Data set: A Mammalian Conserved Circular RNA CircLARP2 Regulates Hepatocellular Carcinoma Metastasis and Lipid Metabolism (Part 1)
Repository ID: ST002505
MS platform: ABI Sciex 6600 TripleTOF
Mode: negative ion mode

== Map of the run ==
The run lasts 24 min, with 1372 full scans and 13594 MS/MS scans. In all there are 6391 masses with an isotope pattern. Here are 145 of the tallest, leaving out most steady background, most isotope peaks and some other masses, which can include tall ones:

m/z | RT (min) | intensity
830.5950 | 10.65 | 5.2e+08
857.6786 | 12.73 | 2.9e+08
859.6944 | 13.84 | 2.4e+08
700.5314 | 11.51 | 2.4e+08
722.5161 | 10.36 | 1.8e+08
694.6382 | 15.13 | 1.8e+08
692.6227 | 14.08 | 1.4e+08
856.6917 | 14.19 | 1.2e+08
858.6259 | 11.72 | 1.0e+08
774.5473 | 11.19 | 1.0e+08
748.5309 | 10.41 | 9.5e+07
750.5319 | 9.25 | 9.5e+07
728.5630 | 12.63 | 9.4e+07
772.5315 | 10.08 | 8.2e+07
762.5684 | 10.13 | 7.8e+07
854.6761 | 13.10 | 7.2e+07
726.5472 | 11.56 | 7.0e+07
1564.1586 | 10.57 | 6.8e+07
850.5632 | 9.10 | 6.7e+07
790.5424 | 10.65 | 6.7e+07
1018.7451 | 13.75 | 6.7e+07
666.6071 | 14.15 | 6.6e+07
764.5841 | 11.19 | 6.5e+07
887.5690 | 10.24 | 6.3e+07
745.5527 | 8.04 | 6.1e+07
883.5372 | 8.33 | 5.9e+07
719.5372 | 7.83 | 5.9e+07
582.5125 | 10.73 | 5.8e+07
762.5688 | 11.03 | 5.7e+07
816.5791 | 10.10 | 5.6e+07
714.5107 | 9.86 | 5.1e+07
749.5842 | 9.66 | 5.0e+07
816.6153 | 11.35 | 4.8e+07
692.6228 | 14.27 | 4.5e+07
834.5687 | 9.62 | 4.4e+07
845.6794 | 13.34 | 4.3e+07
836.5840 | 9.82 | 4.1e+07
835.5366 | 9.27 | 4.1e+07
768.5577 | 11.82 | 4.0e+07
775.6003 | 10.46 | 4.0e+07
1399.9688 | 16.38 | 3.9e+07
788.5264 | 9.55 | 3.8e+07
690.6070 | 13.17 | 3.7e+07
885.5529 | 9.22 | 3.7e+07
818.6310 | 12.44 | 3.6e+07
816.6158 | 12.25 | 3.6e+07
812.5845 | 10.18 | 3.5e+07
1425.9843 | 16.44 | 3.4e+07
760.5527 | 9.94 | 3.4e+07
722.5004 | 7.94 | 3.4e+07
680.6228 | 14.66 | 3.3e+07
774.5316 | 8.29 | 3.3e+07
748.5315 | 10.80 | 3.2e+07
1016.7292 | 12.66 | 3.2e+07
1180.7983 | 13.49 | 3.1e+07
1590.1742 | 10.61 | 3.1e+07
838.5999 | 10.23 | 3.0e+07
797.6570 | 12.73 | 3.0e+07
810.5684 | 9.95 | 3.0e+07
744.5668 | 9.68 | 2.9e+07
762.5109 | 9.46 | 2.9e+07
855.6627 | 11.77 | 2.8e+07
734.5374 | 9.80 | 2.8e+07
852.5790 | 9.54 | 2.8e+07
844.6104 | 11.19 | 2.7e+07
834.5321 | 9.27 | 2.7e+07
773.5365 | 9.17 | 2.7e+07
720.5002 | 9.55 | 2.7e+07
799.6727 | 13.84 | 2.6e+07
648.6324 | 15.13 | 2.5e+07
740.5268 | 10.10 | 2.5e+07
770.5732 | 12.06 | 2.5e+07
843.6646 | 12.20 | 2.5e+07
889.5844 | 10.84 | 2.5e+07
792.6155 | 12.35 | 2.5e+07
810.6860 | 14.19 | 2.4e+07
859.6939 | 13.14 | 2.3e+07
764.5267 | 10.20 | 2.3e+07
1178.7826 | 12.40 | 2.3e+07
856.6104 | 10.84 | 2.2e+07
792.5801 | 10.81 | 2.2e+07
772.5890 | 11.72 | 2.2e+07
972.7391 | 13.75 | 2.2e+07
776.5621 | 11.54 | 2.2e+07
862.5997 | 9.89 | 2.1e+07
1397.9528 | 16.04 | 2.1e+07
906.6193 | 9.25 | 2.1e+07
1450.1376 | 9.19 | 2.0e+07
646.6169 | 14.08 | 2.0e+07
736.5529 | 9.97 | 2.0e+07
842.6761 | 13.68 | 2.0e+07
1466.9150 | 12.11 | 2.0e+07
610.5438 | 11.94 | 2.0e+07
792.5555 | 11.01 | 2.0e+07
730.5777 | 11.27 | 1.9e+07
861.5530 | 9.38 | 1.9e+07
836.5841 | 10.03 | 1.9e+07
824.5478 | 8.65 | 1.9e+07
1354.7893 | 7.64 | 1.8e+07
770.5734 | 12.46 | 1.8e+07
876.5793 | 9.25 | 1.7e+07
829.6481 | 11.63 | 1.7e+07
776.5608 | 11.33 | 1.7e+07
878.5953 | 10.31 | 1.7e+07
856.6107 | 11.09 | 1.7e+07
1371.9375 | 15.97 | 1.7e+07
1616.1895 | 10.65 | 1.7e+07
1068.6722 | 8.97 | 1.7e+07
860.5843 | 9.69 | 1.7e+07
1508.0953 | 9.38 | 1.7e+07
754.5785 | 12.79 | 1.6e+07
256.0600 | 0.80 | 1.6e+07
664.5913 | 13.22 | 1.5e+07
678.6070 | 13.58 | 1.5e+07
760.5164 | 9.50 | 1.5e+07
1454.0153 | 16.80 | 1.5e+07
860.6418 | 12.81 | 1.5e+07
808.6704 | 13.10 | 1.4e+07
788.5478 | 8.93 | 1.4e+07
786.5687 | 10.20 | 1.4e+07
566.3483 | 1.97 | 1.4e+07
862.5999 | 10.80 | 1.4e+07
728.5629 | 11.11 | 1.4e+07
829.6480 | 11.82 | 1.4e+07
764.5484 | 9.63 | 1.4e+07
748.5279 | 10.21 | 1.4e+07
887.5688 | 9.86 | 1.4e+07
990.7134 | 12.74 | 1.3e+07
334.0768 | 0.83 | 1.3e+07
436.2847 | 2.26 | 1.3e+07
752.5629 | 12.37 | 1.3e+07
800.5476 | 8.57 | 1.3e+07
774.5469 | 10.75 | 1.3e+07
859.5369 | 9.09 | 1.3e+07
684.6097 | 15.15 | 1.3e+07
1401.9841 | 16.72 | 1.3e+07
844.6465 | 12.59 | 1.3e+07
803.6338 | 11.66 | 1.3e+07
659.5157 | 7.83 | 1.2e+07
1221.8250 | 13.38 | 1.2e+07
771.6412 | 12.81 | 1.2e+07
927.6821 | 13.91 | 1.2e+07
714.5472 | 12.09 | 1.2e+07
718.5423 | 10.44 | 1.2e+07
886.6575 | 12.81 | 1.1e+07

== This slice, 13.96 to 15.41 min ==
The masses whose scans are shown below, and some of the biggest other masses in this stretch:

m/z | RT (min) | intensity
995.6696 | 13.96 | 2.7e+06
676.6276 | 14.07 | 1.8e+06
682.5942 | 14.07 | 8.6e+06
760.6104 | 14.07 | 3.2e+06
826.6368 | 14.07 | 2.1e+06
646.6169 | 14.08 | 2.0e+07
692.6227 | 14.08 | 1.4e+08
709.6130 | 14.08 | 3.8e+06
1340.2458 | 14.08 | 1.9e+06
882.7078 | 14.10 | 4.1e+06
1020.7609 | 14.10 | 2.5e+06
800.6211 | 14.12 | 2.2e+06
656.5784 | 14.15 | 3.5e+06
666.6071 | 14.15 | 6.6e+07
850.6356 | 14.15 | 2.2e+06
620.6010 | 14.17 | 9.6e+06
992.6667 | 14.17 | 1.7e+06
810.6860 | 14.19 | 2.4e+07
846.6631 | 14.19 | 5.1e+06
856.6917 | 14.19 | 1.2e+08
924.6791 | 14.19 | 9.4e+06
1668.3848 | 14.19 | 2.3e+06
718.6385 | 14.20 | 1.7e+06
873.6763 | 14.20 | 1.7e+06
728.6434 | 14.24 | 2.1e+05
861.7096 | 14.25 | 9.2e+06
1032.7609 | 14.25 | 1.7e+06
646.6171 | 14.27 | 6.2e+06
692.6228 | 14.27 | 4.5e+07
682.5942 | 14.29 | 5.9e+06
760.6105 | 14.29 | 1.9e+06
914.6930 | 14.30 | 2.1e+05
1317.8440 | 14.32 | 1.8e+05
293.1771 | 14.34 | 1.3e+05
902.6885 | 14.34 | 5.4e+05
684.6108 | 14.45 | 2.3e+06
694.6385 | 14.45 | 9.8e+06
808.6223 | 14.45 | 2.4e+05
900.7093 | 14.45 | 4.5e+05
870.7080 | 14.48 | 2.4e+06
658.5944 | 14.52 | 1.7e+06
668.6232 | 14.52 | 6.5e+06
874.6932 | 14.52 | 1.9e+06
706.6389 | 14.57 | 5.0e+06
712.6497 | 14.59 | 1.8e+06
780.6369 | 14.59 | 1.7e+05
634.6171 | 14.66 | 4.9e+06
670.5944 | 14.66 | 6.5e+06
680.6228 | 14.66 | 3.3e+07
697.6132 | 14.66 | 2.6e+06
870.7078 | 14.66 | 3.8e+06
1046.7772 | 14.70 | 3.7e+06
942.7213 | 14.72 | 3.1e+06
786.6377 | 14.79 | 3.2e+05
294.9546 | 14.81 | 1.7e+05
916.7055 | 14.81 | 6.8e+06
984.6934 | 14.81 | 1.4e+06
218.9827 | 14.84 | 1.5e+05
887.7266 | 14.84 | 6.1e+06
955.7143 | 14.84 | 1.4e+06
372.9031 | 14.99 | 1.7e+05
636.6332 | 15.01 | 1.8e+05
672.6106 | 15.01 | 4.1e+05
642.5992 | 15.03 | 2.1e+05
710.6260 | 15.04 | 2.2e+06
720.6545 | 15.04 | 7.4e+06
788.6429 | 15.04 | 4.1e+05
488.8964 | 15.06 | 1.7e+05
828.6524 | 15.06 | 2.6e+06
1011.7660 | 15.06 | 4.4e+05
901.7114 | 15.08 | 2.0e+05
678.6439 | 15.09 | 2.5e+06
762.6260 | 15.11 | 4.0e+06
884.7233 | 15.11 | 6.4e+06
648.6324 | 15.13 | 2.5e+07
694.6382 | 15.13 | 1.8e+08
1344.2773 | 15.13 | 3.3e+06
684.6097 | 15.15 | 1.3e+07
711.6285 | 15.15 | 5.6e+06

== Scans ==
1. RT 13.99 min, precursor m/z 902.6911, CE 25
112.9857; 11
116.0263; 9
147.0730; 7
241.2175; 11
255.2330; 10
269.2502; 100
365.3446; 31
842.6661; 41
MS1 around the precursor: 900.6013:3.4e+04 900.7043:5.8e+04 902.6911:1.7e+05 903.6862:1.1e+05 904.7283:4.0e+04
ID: Fragments are those of a phosphatidylcholine. Mass fits PC 17:0_24:1, C49H96NO8P, as [M+HCOO]-. Chain lengths come from the fragments; sn-positions and double-bond positions are open.
Peak formulas, by exact mass:
  m/z 241.2175 C15H29O2-
  m/z 255.2330 C16H31O2-
  m/z 269.2502 C17H33O2-
  m/z 365.3446 C24H45O2-
  m/z 842.6661 C48H93NO8P- (loss of C2H4O2)

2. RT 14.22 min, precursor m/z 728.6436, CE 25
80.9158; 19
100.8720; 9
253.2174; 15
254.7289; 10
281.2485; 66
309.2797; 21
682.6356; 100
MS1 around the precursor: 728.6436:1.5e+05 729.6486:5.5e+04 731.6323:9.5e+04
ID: Ion formula C43H86NO7-; adduct and structure open. Class: Sphingolipids.
Peak formulas, by exact mass:
  m/z 253.2174 C16H29O2-
  m/z 281.2485 C18H33O2-
  m/z 682.6356 C42H84NO5- (loss of CH2O2)

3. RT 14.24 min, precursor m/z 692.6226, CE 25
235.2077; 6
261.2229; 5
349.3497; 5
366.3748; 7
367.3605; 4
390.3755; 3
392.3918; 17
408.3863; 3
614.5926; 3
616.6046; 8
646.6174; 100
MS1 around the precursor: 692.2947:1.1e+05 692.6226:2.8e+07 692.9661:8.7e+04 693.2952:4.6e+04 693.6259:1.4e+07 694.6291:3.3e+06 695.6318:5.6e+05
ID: Ion formula C43H82NO5-; adduct and structure open.
Peak formulas, by exact mass:
  m/z 235.2077 C16H27O-
  m/z 261.2229 C18H29O-
  m/z 349.3497 C24H45O-
  m/z 366.3748 C24H48NO-
  m/z 392.3918 C26H50NO-
  m/z 616.6046 C41H78NO2- (loss of C2H4O3)
  m/z 646.6174 C42H80NO3- (loss of CH2O2)

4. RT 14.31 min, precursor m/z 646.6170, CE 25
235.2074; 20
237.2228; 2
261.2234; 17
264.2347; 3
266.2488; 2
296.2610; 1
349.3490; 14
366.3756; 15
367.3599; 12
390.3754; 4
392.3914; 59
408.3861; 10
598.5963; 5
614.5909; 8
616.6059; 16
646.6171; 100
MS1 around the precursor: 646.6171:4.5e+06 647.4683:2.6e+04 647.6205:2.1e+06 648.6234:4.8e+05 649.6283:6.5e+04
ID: Appears at about the same time as scan 3, and together they fit one molecule, C42H81NO3, as [M+HCOO]- there and [M-H]- here. So this ion is probably C42H80NO3-.
Peak formulas, by exact mass:
  m/z 235.2074 C16H27O-
  m/z 261.2234 C18H29O-
  m/z 264.2347 C17H30NO-
  m/z 349.3490 C24H45O-
  m/z 366.3756 C24H48NO-
  m/z 367.3599 C24H47O2-
  m/z 390.3754 C26H48NO-
  m/z 392.3914 C26H50NO-
  m/z 408.3861 C26H50NO2-
  m/z 598.5963 C41H76NO- (loss of CH4O2)
  m/z 614.5909 C41H76NO2- (loss of CH4O)
  m/z 616.6059 C41H78NO2- (loss of CH2O)
  m/z 646.6171 precursor

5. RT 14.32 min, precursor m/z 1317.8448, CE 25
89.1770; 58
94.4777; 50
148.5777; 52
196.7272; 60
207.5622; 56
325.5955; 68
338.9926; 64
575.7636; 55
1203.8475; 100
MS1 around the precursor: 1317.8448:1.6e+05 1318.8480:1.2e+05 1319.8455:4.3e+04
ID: Ion formula probably C66H122N2NaO22-. Another ion of the same compound would help confirm this. Some main peaks are unassigned, so the spectrum may be mixed.

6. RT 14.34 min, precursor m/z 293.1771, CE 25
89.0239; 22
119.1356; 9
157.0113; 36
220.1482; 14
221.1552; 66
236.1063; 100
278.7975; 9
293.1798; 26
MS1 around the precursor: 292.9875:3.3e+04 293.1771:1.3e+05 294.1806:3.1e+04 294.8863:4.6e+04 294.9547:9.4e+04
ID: C17H25O4-; most likely C17H26O4 as [M-H]-. No structure assigned.
Peak formulas, by exact mass:
  m/z 89.0239 C3H5O3-
  m/z 220.1482 C14H20O2-•
  m/z 221.1552 C14H21O2- (loss of C3H4O2)
  m/z 236.1063 C13H16O4-•
  m/z 293.1798 precursor

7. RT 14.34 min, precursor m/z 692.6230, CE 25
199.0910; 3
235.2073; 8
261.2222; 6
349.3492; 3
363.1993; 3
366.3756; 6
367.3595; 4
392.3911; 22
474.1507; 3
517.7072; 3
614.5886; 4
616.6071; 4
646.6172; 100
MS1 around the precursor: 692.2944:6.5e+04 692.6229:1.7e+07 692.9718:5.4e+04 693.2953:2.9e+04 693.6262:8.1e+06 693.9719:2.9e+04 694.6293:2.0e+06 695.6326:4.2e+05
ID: Ion formula C43H82NO5-; adduct and structure open.
Peak formulas, by exact mass:
  m/z 235.2073 C16H27O-
  m/z 366.3756 C24H48NO-
  m/z 367.3595 C24H47O2-
  m/z 392.3911 C26H50NO-
  m/z 614.5886 C41H76NO2- (loss of C2H6O3)
  m/z 616.6071 C41H78NO2- (loss of C2H4O3)
  m/z 646.6172 C42H80NO3- (loss of CH2O2)

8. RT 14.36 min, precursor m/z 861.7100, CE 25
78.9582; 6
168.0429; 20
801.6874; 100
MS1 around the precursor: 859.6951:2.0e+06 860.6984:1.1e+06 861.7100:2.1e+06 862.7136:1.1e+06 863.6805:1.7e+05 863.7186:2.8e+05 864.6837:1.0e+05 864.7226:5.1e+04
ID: [M+HCOO]- of SM 42:0;O2, C47H97N2O6P.
Peak formulas, by exact mass:
  m/z 168.0429 C4H11NO4P-
  m/z 801.6874 C46H94N2O6P- (loss of C2H4O2)

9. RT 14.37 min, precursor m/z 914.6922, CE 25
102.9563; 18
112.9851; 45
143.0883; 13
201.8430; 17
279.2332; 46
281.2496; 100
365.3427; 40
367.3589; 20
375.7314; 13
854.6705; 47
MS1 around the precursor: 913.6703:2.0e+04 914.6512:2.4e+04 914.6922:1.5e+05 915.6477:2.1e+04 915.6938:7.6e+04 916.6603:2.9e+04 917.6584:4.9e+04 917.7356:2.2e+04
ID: Level 3: PC 42:2 | C50H96NO8P | [M+HCOO]-. Only the total of carbons and double bonds is known.
Peak formulas, by exact mass:
  m/z 279.2332 C18H31O2-
  m/z 281.2496 C18H33O2-
  m/z 365.3427 C24H45O2-
  m/z 367.3589 C24H47O2-

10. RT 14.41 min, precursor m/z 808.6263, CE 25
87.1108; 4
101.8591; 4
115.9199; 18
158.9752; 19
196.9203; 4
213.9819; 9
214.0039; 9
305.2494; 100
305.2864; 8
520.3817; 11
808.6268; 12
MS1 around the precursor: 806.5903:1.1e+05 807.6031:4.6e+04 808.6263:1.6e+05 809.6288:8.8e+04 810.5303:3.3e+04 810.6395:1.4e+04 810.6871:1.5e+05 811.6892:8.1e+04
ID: Ion formula probably C47H87NO7P-. Another ion of the same compound would help confirm this.
Peak formulas, by exact mass:
  m/z 305.2494 C20H33O2-
  m/z 305.2864 C21H37O-
  m/z 808.6268 precursor

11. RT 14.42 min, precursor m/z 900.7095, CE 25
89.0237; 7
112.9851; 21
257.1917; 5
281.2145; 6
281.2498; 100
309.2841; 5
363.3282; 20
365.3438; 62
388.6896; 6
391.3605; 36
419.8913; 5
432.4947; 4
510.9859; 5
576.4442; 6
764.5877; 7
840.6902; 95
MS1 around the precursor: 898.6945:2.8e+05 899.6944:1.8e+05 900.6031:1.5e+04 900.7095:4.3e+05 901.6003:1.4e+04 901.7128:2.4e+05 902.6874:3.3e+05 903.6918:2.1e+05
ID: [M+HCOO]- of PC O-42:2, C50H98NO7P.
Peak formulas, by exact mass:
  m/z 257.1917 C18H25O-
  m/z 281.2498 C18H33O2-
  m/z 363.3282 C24H43O2-
  m/z 365.3438 C24H45O2-
  m/z 391.3605 C26H47O2-
  m/z 840.6902 C49H95NO7P- (loss of C2H4O2)

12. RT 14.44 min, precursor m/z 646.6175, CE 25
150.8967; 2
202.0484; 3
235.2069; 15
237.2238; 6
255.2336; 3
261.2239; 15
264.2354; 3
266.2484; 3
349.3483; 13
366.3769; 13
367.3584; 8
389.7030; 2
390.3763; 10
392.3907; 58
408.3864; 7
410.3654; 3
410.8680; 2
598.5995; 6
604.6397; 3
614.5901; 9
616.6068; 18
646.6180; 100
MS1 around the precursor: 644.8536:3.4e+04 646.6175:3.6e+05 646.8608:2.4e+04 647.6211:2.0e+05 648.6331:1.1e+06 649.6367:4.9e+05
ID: This mass peaks at the same time as that of scan 3, and together they fit one molecule, C42H81NO3, as [M+HCOO]- there and [M-H]- here. So this ion is probably C42H80NO3-.
Peak formulas, by exact mass:
  m/z 235.2069 C16H27O-
  m/z 237.2238 C16H29O-
  m/z 255.2336 C16H31O2-
  m/z 261.2239 C18H29O-
  m/z 349.3483 C24H45O-
  m/z 367.3584 C24H47O2-
  m/z 390.3763 C26H48NO-
  m/z 392.3907 C26H50NO-
  m/z 408.3864 C26H50NO2-
  m/z 410.3654 C25H48NO3-
  m/z 614.5901 C41H76NO2- (loss of CH4O)
  m/z 616.6068 C41H78NO2- (loss of CH2O)
  m/z 646.6180 precursor

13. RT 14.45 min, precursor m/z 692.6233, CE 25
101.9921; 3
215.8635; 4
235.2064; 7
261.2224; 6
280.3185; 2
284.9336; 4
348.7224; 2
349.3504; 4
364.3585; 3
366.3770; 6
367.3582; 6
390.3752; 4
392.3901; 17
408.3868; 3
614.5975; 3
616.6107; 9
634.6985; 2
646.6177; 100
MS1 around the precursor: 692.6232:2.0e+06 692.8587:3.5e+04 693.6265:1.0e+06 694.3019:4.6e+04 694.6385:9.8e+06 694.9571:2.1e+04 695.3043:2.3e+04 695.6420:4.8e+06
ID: Ion formula C43H82NO5-; adduct and structure open.
Peak formulas, by exact mass:
  m/z 261.2224 C18H29O-
  m/z 367.3582 C24H47O2-
  m/z 390.3752 C26H48NO-
  m/z 392.3901 C26H50NO-
  m/z 646.6177 C42H80NO3- (loss of CH2O2)

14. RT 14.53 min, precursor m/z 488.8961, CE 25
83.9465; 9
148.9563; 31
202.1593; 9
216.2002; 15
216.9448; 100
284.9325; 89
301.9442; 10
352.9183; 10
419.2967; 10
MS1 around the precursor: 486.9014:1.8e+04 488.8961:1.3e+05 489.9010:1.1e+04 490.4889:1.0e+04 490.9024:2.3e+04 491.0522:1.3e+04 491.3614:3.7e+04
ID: Likely inorganic or metal-containing ion.

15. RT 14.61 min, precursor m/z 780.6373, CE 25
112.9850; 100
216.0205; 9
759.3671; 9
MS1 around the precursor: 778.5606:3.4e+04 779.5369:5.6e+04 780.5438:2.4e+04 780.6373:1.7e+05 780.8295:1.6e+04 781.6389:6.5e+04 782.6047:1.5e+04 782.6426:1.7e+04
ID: Probably Cer 42:0;O3, C42H85NO4, as [M+CF3COO]-. Another ion of the same compound would help confirm this.
Peak formulas, by exact mass:
  m/z 112.9850 C2F3O2-

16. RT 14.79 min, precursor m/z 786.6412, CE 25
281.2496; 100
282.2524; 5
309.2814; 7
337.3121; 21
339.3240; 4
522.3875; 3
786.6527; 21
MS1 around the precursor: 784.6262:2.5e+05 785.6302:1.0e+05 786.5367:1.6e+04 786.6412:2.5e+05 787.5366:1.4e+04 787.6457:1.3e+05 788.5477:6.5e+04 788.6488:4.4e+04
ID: Probably PE O-40:1, C45H90NO7P, as [M-H]-.
Peak formulas, by exact mass:
  m/z 281.2496 C18H33O2-
  m/z 309.2814 C20H37O2-
  m/z 337.3121 C22H41O2-

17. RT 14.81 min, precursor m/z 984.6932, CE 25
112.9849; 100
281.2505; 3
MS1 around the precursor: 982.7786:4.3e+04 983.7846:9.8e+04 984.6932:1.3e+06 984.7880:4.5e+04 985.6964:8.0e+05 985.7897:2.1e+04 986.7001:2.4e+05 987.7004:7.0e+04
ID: Ion formula probably C52H100NNaO12P-. Another ion of the same compound would help confirm this.

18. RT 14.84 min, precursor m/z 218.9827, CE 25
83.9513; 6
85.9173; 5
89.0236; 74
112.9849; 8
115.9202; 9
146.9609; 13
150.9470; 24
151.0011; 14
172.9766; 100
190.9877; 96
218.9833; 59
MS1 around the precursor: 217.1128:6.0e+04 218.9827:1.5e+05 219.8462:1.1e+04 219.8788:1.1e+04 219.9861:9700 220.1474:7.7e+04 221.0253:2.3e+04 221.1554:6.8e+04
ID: Likely inorganic or metal-containing ion.

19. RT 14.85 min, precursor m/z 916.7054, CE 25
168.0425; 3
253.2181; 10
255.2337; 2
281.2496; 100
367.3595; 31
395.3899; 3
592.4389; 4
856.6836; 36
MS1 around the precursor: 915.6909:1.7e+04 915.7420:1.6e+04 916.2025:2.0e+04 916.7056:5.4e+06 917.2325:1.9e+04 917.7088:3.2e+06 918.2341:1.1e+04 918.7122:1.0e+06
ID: phosphatidylcholine; PC 18:1_24:0; C50H98NO8P; [M+HCOO]-.
Peak formulas, by exact mass:
  m/z 253.2181 C16H29O2-
  m/z 281.2496 C18H33O2-
  m/z 367.3595 C24H47O2-
  m/z 856.6836 C49H95NO8P- (loss of C2H4O2)

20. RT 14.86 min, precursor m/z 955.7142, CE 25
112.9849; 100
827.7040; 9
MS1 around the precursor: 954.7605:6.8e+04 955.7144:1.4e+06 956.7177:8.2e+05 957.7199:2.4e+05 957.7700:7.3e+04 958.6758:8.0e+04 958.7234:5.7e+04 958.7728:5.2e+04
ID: Ion formula probably C51H101N2NaO10P-. Another ion of the same compound would help confirm this.

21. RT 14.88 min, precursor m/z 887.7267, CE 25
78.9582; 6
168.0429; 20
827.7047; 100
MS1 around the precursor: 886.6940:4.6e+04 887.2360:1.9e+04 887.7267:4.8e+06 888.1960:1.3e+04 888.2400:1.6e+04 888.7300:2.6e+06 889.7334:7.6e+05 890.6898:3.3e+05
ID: [M+HCOO]- of SM 44:1;O2, C49H99N2O6P.
Peak formulas, by exact mass:
  m/z 168.0429 C4H11NO4P-
  m/z 827.7047 C48H96N2O6P- (loss of C2H4O2)

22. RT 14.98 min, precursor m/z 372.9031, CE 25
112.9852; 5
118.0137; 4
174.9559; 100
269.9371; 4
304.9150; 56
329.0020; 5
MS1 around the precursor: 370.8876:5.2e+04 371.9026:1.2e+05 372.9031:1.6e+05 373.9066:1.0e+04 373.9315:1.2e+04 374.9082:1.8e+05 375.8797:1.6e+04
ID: Likely inorganic or metal-containing ion. This scan alone may not settle the call.

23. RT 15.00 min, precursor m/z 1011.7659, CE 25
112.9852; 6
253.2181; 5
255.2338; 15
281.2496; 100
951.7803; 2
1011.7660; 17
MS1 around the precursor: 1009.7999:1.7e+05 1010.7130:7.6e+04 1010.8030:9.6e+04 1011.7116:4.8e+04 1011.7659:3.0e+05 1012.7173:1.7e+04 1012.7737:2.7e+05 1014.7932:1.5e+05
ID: C58H108O11P-; most likely C58H109O11P as [M-H]-. No structure assigned. Class: Glycerophospholipids.
Ranked candidates for C58H109O11P [M-H]-:
  CCCCCCCCC=CCCCCCCCC(=O)OCC(COP(=O)(O)OCC(O)COC(=O)CCCCCCCCCCCCCCC)OC(=O)CCCCCCCC=CCCCCCCCC, p=0.16
  CCCCCCCCC=CCCCCCCCC(=O)OCC(COP(=O)(O)OCC(CO)OC(=O)CCCCCCCCCCCCCCC)OC(=O)CCCCCCCC=CCCCCCCCC, p=0.13
  other, p=0.71
Peak formulas, by exact mass:
  m/z 253.2181 C16H29O2-
  m/z 255.2338 C16H31O2-
  m/z 281.2496 C18H33O2-
  m/z 1011.7660 precursor

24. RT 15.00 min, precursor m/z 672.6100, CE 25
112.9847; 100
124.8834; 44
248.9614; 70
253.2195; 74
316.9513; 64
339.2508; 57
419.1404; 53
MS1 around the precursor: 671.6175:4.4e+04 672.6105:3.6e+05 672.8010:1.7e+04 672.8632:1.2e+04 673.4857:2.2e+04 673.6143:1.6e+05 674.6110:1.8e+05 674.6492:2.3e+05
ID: Ion formula probably C41H83ClNO3-. Another ion of the same compound would help confirm this. Some main peaks are unassigned, so the spectrum may be mixed.

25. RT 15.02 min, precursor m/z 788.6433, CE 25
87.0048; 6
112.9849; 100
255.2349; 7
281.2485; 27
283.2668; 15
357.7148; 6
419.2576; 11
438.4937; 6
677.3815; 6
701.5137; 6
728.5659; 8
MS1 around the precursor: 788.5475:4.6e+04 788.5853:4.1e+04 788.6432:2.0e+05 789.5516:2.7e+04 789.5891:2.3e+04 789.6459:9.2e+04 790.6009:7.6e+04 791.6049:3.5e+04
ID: Ion formula probably C46H85F3NO5-. Another ion of the same compound would help confirm this.

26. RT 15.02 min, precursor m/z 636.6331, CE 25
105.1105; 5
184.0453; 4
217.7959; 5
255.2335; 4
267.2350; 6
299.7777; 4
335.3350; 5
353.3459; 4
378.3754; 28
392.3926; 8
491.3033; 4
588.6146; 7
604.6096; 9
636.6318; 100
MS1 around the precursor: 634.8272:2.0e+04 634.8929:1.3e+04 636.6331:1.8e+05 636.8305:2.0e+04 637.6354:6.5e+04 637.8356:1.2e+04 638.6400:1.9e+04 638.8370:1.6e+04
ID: Ion formula probably C41H82NO3-. Another ion of the same compound would help confirm this.

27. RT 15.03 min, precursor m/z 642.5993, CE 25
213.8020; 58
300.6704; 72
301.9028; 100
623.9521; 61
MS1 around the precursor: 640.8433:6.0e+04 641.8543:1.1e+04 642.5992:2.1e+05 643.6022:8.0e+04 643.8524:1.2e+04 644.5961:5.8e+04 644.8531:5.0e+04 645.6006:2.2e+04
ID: Likely inorganic or metal-containing ion.

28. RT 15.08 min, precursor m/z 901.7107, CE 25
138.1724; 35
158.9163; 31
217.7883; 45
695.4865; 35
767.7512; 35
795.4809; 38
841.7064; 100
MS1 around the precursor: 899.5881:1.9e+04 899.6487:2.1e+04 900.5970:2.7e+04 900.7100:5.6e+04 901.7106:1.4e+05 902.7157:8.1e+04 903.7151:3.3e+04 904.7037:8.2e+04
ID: Ion formula probably C51H99NO9P-. The selected precursor is its M+1 isotope peak.

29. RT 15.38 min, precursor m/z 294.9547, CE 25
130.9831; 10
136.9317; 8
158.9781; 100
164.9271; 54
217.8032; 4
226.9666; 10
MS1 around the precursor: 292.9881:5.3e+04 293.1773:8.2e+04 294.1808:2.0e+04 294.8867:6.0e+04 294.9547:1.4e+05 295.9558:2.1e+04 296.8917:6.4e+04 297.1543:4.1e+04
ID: Likely inorganic or metal-containing ion.

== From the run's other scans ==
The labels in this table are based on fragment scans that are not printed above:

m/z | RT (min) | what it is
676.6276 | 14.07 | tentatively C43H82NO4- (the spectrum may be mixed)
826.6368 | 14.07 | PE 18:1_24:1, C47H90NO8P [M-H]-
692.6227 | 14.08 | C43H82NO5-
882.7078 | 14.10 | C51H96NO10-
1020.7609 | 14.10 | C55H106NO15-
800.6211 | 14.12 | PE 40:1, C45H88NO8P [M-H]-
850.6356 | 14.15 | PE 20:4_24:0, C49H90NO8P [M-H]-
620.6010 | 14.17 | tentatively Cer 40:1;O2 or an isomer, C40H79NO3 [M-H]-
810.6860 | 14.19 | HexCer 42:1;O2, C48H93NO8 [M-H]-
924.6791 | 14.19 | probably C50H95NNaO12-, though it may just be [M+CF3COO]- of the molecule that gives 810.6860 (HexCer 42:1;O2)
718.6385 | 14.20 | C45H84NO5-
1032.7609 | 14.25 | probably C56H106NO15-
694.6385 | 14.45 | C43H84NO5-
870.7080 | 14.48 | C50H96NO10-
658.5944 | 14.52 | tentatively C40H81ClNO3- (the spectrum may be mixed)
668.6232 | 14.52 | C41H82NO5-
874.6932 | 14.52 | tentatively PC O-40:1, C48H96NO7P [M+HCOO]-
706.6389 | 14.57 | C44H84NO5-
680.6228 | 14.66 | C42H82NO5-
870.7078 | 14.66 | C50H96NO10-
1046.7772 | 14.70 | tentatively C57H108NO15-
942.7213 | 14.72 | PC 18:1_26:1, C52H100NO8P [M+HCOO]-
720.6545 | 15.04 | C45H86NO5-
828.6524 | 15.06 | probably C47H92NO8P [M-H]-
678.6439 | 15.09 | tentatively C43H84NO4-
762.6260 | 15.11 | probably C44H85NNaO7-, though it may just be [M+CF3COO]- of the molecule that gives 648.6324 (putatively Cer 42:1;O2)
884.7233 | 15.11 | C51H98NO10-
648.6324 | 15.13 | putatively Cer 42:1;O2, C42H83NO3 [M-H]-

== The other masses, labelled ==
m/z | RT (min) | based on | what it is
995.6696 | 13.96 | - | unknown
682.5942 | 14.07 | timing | probably [M+Cl]- of the molecule that gives 692.6227 (C42H81NO3)
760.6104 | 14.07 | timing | probably [M+HCOO+HCOONa]- of the molecule that gives 692.6227 (C42H81NO3)
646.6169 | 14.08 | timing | probably [M-H]- of the molecule that gives 692.6227 (C42H81NO3)
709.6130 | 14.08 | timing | probably [M+NO3]- of the molecule that gives 692.6227 (C42H81NO3)
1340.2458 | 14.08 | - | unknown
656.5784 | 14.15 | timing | probably [M+Cl]- of the molecule that gives 620.6010 (tentatively Cer 40:1;O2 or an isomer)
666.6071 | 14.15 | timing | probably [M+HCOO]- of the molecule that gives 620.6010 (tentatively Cer 40:1;O2 or an isomer)
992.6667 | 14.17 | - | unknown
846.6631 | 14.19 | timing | probably [M+Cl]- of the molecule that gives 810.6860 (HexCer 42:1;O2)
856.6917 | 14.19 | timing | probably [M+HCOO]- of the molecule that gives 810.6860 (HexCer 42:1;O2)
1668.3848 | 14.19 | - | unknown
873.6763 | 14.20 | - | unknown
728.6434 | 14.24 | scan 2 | C43H86NO7-
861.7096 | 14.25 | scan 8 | SM 42:0;O2, C47H97N2O6P [M+HCOO]-
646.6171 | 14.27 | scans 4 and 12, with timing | probably [M-H]- of the molecule that gives 692.6228 (C42H81NO3)
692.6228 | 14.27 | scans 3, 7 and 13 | C43H82NO5-, which with 646.6171, 682.5942 and 760.6105 fits [M+HCOO]- of C42H81NO3
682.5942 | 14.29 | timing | probably [M+Cl]- of the molecule that gives 692.6228 (C42H81NO3)
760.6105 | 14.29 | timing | probably [M+HCOO+HCOONa]- of the molecule that gives 692.6228 (C42H81NO3)
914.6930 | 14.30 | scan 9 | PC 42:2, C50H96NO8P [M+HCOO]-
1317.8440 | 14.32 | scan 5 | tentatively C66H122N2NaO22- (the spectrum may be mixed)
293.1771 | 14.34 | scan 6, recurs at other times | probably C17H26O4 [M-H]- (perhaps background, or a peak's tail)
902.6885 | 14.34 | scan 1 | PC 17:0_24:1, C49H96NO8P [M+HCOO]-
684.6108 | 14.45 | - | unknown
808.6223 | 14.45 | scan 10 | tentatively C47H87NO7P-
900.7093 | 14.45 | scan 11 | PC O-42:2, C50H98NO7P [M+HCOO]-
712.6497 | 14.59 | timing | probably [M+HCOO]- of the molecule that gives 780.6369 (likely Cer 42:0;O3)
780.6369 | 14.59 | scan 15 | likely Cer 42:0;O3, C42H85NO4 [M+CF3COO]-
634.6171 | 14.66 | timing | probably [M-H]- of the molecule that gives 680.6228 (C41H81NO3)
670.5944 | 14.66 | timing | probably [M+Cl]- of the molecule that gives 680.6228 (C41H81NO3)
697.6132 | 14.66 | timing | probably [M+NO3]- of the molecule that gives 680.6228 (C41H81NO3)
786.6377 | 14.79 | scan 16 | likely PE O-40:1, C45H90NO7P [M-H]-
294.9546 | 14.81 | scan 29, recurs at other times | probably an inorganic or metal-containing ion (perhaps background, or a peak's tail)
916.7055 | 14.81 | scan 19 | PC 18:1_24:0, C50H98NO8P [M+HCOO]-
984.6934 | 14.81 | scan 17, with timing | probably [M+HCOO+HCOONa]- of the molecule that gives 916.7055 (PC 18:1_24:0)
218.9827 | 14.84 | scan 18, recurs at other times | probably an inorganic or metal-containing ion (perhaps background, or a peak's tail)
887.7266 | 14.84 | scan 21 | SM 44:1;O2, C49H99N2O6P [M+HCOO]-
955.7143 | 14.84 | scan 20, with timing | probably [M+HCOO+HCOONa]- of the molecule that gives 887.7266 (SM 44:1;O2)
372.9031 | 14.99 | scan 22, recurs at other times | probably an inorganic or metal-containing ion (perhaps background, or a peak's tail)
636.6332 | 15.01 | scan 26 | tentatively C41H82NO3-
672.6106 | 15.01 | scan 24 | tentatively C41H83ClNO3- (the spectrum may be mixed)
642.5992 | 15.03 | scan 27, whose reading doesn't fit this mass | unknown
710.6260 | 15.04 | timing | probably [M+Cl]- of the molecule that gives 720.6545 (C44H85NO3)
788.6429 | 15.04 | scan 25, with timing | tentatively C46H85F3NO5-, though it may just be [M+HCOO+HCOONa]- of the molecule that gives 720.6545 (C44H85NO3)
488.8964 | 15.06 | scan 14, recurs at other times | probably an inorganic or metal-containing ion (perhaps background, or a peak's tail)
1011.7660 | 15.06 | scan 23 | probably C58H109O11P [M-H]-
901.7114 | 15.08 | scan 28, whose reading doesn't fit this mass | unknown
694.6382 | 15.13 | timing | probably [M+HCOO]- of the molecule that gives 648.6324 (putatively Cer 42:1;O2)
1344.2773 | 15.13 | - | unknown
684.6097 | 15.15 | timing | probably [M+Cl]- of the molecule that gives 648.6324 (putatively Cer 42:1;O2)
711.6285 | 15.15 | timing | probably [M+NO3]- of the molecule that gives 648.6324 (putatively Cer 42:1;O2)

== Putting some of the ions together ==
- At 14.08 min, 5 masses probably come from one molecule, C42H81NO3: 692.6227 [M+HCOO]-, 646.6169 [M-H]-, 682.5942 [M+Cl]-, 709.6130 [M+NO3]- and 760.6104 [M+HCOO+HCOONa]-.
- At 14.17 min, 3 masses probably come from one molecule, tentatively Cer 40:1;O2 or an isomer (C40H79NO3): 620.6010 [M-H]-, 666.6071 [M+HCOO]- and 656.5784 [M+Cl]-.
- At 14.19 min, 3 masses probably come from one molecule, HexCer 42:1;O2 (C48H93NO8): 810.6860 [M-H]-, 856.6917 [M+HCOO]- and 846.6631 [M+Cl]-.
- At 14.27 min, 4 masses probably come from one molecule, C42H81NO3: 692.6228 [M+HCOO]-, 646.6171 [M-H]-, 682.5942 [M+Cl]- and 760.6105 [M+HCOO+HCOONa]-.
- At 14.59 min, 2 masses probably come from one molecule, likely Cer 42:0;O3 (C42H85NO4): 780.6369 [M+CF3COO]- and 712.6497 [M+HCOO]-.
- At 14.66 min, 4 masses probably come from one molecule, C41H81NO3: 680.6228 [M+HCOO]-, 634.6171 [M-H]-, 670.5944 [M+Cl]- and 697.6132 [M+NO3]-.
- At 14.81 min, 2 masses probably come from one molecule, PC 18:1_24:0 (C50H98NO8P): 916.7055 [M+HCOO]- and 984.6934 [M+HCOO+HCOONa]-.
- At 14.84 min, 2 masses probably come from one molecule, SM 44:1;O2 (C49H99N2O6P): 887.7266 [M+HCOO]- and 955.7143 [M+HCOO+HCOONa]-.
- At 15.04 min, 2 masses probably come from one molecule, C44H85NO3: 720.6545 [M+HCOO]- and 710.6260 [M+Cl]-.
- At 15.13 min, 4 masses probably come from one molecule, putatively Cer 42:1;O2 (C42H83NO3): 648.6324 [M-H]-, 694.6382 [M+HCOO]-, 684.6097 [M+Cl]- and 711.6285 [M+NO3]-.